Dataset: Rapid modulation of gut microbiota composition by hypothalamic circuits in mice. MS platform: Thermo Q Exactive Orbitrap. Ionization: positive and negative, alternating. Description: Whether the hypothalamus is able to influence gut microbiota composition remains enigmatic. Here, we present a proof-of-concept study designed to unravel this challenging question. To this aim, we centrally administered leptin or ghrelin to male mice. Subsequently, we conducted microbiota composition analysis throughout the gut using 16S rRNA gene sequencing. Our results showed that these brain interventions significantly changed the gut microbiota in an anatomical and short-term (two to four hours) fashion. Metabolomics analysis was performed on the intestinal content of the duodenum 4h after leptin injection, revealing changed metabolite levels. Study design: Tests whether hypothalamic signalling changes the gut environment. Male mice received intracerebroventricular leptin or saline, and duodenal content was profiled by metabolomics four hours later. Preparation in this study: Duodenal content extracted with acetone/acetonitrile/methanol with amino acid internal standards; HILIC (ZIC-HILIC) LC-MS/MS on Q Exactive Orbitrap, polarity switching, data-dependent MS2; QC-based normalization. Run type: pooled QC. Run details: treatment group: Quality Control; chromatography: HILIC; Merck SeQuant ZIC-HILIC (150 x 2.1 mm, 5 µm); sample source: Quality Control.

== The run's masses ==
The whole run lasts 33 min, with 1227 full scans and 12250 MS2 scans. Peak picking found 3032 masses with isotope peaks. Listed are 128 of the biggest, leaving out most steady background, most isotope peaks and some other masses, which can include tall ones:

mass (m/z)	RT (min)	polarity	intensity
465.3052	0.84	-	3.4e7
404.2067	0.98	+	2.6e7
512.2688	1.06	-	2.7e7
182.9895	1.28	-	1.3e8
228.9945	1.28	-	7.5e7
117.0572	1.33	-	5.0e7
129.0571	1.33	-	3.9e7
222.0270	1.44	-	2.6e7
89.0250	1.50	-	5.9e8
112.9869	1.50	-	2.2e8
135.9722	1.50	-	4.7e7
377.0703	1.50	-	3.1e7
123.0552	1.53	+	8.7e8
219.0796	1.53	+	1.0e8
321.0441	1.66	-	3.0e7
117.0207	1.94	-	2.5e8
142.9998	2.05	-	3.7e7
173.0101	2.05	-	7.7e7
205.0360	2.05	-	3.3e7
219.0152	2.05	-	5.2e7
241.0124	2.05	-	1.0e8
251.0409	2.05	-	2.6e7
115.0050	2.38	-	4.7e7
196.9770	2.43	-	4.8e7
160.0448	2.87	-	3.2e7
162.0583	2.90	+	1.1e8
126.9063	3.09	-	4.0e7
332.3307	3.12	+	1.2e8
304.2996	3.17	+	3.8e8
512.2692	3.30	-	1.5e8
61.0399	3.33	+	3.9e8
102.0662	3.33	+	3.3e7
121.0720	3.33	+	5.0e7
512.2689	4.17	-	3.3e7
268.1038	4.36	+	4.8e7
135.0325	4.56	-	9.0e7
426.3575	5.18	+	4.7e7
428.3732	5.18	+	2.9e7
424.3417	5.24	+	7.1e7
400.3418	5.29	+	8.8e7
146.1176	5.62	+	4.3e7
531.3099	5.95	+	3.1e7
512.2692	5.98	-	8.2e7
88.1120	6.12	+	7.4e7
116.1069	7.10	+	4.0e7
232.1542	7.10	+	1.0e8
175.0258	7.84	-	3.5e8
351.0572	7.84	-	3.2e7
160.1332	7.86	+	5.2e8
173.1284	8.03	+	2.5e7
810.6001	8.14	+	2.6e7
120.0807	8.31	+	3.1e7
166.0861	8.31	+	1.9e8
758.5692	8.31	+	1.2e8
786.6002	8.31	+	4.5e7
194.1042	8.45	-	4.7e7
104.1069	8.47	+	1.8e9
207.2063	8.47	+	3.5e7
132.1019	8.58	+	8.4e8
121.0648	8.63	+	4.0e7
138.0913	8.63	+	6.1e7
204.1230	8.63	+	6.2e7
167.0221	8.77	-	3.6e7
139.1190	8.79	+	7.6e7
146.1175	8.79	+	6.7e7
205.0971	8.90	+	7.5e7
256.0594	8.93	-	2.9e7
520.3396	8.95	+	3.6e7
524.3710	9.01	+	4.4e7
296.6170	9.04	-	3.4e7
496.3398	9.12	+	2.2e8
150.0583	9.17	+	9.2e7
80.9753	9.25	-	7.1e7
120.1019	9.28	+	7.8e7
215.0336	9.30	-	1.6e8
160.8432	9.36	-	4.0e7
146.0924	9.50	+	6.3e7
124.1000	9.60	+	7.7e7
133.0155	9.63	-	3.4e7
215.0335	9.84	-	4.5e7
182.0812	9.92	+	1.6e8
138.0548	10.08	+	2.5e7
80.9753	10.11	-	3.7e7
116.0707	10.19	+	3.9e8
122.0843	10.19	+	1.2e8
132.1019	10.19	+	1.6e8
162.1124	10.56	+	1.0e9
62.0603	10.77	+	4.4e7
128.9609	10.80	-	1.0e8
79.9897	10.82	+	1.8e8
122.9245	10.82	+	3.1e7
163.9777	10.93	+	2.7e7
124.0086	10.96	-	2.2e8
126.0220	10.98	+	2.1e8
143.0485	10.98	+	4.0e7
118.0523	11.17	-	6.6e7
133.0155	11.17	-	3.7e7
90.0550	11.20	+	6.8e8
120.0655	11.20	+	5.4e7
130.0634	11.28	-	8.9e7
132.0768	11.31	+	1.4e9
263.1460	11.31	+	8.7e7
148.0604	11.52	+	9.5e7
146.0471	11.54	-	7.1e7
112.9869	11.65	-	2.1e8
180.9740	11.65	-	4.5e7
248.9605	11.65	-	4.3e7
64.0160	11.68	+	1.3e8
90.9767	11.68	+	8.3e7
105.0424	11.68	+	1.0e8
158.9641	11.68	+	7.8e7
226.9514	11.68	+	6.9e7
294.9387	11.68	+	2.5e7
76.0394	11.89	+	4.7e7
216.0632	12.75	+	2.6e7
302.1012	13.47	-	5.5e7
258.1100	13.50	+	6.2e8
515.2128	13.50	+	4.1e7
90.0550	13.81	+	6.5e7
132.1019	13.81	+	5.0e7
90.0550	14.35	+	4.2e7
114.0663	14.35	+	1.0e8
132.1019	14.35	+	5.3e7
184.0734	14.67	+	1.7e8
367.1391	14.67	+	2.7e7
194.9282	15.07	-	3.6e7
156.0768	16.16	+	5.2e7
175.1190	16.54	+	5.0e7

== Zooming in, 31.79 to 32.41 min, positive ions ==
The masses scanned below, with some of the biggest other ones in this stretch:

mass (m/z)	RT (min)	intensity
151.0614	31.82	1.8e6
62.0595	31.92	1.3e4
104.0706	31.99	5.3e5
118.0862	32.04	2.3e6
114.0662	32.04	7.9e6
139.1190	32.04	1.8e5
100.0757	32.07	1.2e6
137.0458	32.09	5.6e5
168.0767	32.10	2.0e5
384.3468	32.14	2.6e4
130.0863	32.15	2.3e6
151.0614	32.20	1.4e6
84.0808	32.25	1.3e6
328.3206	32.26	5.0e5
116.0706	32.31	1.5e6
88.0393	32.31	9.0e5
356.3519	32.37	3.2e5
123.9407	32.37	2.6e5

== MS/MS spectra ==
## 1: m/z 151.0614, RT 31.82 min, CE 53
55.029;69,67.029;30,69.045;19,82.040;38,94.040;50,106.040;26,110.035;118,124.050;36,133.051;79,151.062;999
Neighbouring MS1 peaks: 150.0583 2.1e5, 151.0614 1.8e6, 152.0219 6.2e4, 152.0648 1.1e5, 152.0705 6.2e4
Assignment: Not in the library, but it fragments like Hypoxanthine (O=c1[nH]cnc2[nH]cnc12) offset by +14.0157 = +CH2. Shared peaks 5, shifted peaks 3. So [M+H]+ of C6H6N4O. Treat the relationship as a lead only.
Peak assignments:
  151.062 C6H7N4O+ precursor
  133.051 C6H5N4+ (loss of H2O)
  124.050 C5H6N3O+ (loss of HCN)
  110.035 C4H4N3O+ (loss of C2H3N)
  106.040 C5H4N3+ (loss of CH3NO)
  94.040 C4H4N3+ (loss of C2H3NO)
  82.040 C3H4N3+ (loss of C3H3NO)
  69.045 C3H5N2+ (loss of C3H2N2O)
  67.029 C3H3N2+ (loss of C3H4N2O)
  55.029 C2H3N2+ (loss of C4H4N2O)

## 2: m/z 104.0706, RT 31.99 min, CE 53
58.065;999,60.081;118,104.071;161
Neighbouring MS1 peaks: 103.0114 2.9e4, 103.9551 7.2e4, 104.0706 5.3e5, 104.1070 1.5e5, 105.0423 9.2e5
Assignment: C4H10NO2+; most likely C4H9NO2 as [M+H]+. No structure assigned. (p = 0.71).
Peak assignments:
  104.071 C4H10NO2+ precursor
  60.081 C3H10N+ (loss of CO2)
  58.065 C3H8N+ (loss of CH2O2)
Chance of each structure for C4H9NO2 [M+H]+:
  Dimethylglycine, CN(C)CC(=O)O, p=27%
  N-Ethylglycine, CCNCC(=O)O, p=5%
  3-amino-1-hydroxybutan-2-one, CC(N)C(=O)CO, p=4%
  other, p=64%

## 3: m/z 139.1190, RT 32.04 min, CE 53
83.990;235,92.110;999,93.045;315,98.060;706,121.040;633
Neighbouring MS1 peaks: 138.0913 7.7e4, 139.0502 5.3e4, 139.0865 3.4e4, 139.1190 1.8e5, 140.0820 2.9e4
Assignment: No formula scored well. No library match.

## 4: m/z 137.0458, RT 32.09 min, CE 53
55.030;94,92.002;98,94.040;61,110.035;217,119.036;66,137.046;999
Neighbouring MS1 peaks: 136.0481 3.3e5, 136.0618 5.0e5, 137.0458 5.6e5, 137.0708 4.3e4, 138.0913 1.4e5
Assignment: C5H5N4O+; most likely C5H4N4O as [M+H]+. No structure assigned. (p = 0.91).
Peak assignments:
  137.046 C5H5N4O+ precursor
  119.036 C5H3N4+ (loss of H2O)
  110.035 C4H4N3O+ (loss of HCN)
  94.040 C4H4N3+ (loss of HNCO)
  55.030 C2H3N2+ (loss of C3H2N2O)
Chance of each structure for C5H4N4O [M+H]+:
  Allopurinol, Oc1ncnc2n[nH]cc12, p=34%
  Hypoxanthine, Oc1ncnc2nc[nH]c12, p=13%
  other, p=53%

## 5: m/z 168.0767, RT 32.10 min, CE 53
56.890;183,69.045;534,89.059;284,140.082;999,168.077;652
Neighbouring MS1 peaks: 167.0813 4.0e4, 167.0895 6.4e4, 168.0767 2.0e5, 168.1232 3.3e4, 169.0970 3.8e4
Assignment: Ion formula C7H10N3O2+; adduct and structure open. (p = 0.99).
Peak assignments:
  168.077 C7H10N3O2+ precursor
  140.082 C6H10N3O+ (loss of CO)
  69.045 C3H5N2+ (loss of C4H5NO2)

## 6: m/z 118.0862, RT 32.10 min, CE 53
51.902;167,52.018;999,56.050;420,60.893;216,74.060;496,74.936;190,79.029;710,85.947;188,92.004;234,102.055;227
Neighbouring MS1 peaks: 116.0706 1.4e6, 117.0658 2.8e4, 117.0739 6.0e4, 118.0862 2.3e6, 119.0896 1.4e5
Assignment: Ion formula C5H12NO2+; adduct and structure open. (p = 0.99).
Peak assignments:
  102.055 C4H8NO2+ (loss of CH4)
  74.060 C3H8NO+ (loss of C2H4O)
  56.050 C3H6N+ (loss of C2H6O2)
  52.018 C3H2N+

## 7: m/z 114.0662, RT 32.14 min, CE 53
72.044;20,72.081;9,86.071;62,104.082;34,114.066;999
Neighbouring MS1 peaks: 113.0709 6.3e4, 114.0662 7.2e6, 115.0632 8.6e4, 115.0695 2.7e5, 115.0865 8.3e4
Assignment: Ion formula C4H8N3O+; adduct and structure open. (p = 1.00).
Peak assignments:
  114.066 C4H8N3O+ precursor
  86.071 C3H8N3+ (loss of CO)
  72.044 C3H6NO+ (loss of CH2N2)
Chance of each structure:
  Creatinine, Cn1cc(O)nc1N as [M+H]+, p=14%
  Creatine, CN(CC(=O)O)C(=N)N as [M+H-H2O]+, p=12%
  other, p=74%

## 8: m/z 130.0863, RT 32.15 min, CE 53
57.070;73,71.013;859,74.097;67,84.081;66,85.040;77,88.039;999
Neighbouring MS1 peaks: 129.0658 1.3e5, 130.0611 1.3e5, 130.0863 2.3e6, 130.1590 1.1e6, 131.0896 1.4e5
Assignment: C6H12NO2+; most likely C6H11NO2 as [M+H]+. No structure assigned. (p = 0.95).
Peak assignments:
  88.039 C3H6NO2+ (loss of C3H6)
  84.081 C5H10N+ (loss of CH2O2)
  74.097 C4H12N+ (loss of C2O2)
  71.013 C3H3O2+ (loss of C3H9N)
  57.070 C4H9+ (loss of C2H3NO2)
Chance of each structure for C6H11NO2 [M+H]+:
  CC(C)NC(=O)C=CO (in silico), p=9%
  3-propoxyprop-2-enamide, CCCOC=CC(N)=O, p=3%
  3-hydroxy-N-propylprop-2-enamide, CCCNC(=O)C=CO, p=3%
  other, p=85%

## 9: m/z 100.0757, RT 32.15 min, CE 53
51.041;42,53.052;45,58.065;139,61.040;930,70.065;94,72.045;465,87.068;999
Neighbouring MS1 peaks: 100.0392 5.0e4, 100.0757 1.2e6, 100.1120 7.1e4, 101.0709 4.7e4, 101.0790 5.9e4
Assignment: Ion formula C5H10NO+; adduct and structure open. (p = 0.90).
Peak assignments:
  72.045 C3H6NO+ (loss of C2H4)
  70.065 C4H8N+ (loss of CH2O)
  58.065 C3H8N+ (loss of C2H2O)

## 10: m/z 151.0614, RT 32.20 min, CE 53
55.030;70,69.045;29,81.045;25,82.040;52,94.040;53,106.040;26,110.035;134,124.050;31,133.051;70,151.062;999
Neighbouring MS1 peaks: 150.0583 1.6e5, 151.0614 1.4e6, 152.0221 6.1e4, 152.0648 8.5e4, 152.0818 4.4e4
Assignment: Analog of Hypoxanthine (O=c1[nH]cnc2[nH]cnc12); mass difference +14.0157, +CH2. (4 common, 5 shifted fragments) Ion C6H7N4O+, neutral C6H6N4O. The link is tentative.
Peak assignments:
  151.062 C6H7N4O+ precursor
  133.051 C6H5N4+ (loss of H2O)
  124.050 C5H6N3O+ (loss of HCN)
  110.035 C4H4N3O+ (loss of C2H3N)
  106.040 C5H4N3+ (loss of CH3NO)
  94.040 C4H4N3+ (loss of C2H3NO)
  82.040 C3H4N3+ (loss of C3H3NO)
  81.045 C4H5N2+ (loss of C2H2N2O)
  69.045 C3H5N2+ (loss of C3H2N2O)
  55.030 C2H3N2+ (loss of C4H4N2O)

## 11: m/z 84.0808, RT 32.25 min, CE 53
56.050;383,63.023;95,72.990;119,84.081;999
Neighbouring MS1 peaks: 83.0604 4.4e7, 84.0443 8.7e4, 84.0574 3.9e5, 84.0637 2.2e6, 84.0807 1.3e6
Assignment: Ion formula C5H10N+; adduct and structure open. May be an in-source fragment. (p = 1.00).
Peak assignments:
  84.081 C5H10N+ precursor
  56.050 C3H6N+ (loss of C2H4)

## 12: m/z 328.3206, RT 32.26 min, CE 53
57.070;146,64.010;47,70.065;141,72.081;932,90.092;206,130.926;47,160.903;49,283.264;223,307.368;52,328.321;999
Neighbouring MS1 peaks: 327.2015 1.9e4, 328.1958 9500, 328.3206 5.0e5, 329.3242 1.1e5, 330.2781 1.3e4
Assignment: C20H42NO2+; most likely C20H41NO2 as [M+H]+. No structure assigned. (p = 0.96). Likely class: Fatty Acyls.
Peak assignments:
  328.321 C20H42NO2+ precursor
  283.264 C18H35O2+ (loss of C2H7N)
  90.092 C4H12NO+
  72.081 C4H10N+
  70.065 C4H8N+
  57.070 C4H9+
Chance of each structure for C20H41NO2 [M+H]+:
  2-(dimethylamino)ethyl hexadecanoate, CCCCCCCCCCCCCCCC(=O)OCCN(C)C, p=16%
  1-(dimethylamino)ethyl hexadecanoate, CCCCCCCCCCCCCCCC(=O)OC(C)N(C)C, p=9%
  other, p=75%

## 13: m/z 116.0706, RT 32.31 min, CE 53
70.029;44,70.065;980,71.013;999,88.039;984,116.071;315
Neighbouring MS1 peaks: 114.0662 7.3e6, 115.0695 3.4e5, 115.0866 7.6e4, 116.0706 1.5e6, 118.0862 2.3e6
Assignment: C5H10NO2+; most likely C5H9NO2 as [M+H]+. No structure assigned. (p = 0.97).
Peak assignments:
  116.071 C5H10NO2+ precursor
  88.039 C3H6NO2+ (loss of C2H4)
  71.013 C3H3O2+ (loss of C2H7N)
  70.065 C4H8N+ (loss of CH2O2)
  70.029 C3H4NO+ (loss of C2H6O)

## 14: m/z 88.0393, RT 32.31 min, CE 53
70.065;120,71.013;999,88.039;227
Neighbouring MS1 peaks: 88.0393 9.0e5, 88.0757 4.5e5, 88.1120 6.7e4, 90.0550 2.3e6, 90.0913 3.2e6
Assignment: Ion formula C3H6NO2+; adduct and structure open. (p = 1.00).
Peak assignments:
  88.039 C3H6NO2+ precursor
  71.013 C3H3O2+ (loss of NH3)

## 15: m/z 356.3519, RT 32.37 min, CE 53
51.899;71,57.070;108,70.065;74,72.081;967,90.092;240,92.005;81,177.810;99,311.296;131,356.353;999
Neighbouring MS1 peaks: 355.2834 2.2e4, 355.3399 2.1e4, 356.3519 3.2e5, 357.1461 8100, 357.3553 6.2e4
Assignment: C22H46NO2+; most likely C22H45NO2 as [M+H]+. No structure assigned. (p = 0.99). Likely class: Fatty Acyls.
Peak assignments:
  356.353 C22H46NO2+ precursor
  311.296 C20H39O2+ (loss of C2H7N)
  90.092 C4H12NO+
  72.081 C4H10N+
  70.065 C4H8N+
  57.070 C4H9+
Chance of each structure for C22H45NO2 [M+H]+:
  2-(dimethylamino)ethyl octadecanoate, CCCCCCCCCCCCCCCCCC(=O)OCCN(C)C, p=28%
  1-(dimethylamino)ethyl octadecanoate, CCCCCCCCCCCCCCCCCC(=O)OC(C)N(C)C, p=4%
  other, p=68%

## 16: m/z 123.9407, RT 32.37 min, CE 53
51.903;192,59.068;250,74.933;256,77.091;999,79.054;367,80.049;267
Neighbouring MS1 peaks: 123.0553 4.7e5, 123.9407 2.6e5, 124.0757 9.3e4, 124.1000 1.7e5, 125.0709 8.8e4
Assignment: No formula scored well. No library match. The spectrum may be mixed.

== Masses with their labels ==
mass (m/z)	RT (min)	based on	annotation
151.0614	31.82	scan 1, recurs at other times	probably C6H6N4O [M+H]+ (perhaps background, or a peak's tail)
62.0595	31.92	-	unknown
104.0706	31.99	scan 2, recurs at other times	probably C4H9NO2 [M+H]+ (perhaps background, or a peak's tail)
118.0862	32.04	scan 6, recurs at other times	C5H12NO2+ (perhaps background, or a peak's tail)
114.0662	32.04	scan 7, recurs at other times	C4H8N3O+ (perhaps background, or a peak's tail)
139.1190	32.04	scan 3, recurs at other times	unknown (perhaps background, or a peak's tail)
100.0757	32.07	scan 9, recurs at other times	C5H10NO+ (perhaps background, or a peak's tail)
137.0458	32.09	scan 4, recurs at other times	probably C5H4N4O [M+H]+ (perhaps background, or a peak's tail)
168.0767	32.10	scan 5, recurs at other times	C7H10N3O2+ (perhaps background, or a peak's tail)
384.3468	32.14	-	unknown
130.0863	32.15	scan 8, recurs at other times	probably C6H11NO2 [M+H]+ (perhaps background, or a peak's tail)
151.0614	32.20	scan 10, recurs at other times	C6H7N4O+ (perhaps background, or a peak's tail)
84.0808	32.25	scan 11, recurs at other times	C5H10N+ (perhaps background, or a peak's tail)
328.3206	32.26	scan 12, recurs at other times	probably C20H41NO2 [M+H]+ (perhaps background, or a peak's tail)
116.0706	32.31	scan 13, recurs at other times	probably C5H9NO2 [M+H]+ (perhaps background, or a peak's tail)
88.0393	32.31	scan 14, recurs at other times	C3H6NO2+ (perhaps background, or a peak's tail)
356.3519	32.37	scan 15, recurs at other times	probably C22H45NO2 [M+H]+ (perhaps background, or a peak's tail)
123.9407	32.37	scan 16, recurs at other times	unknown (perhaps background, or a peak's tail)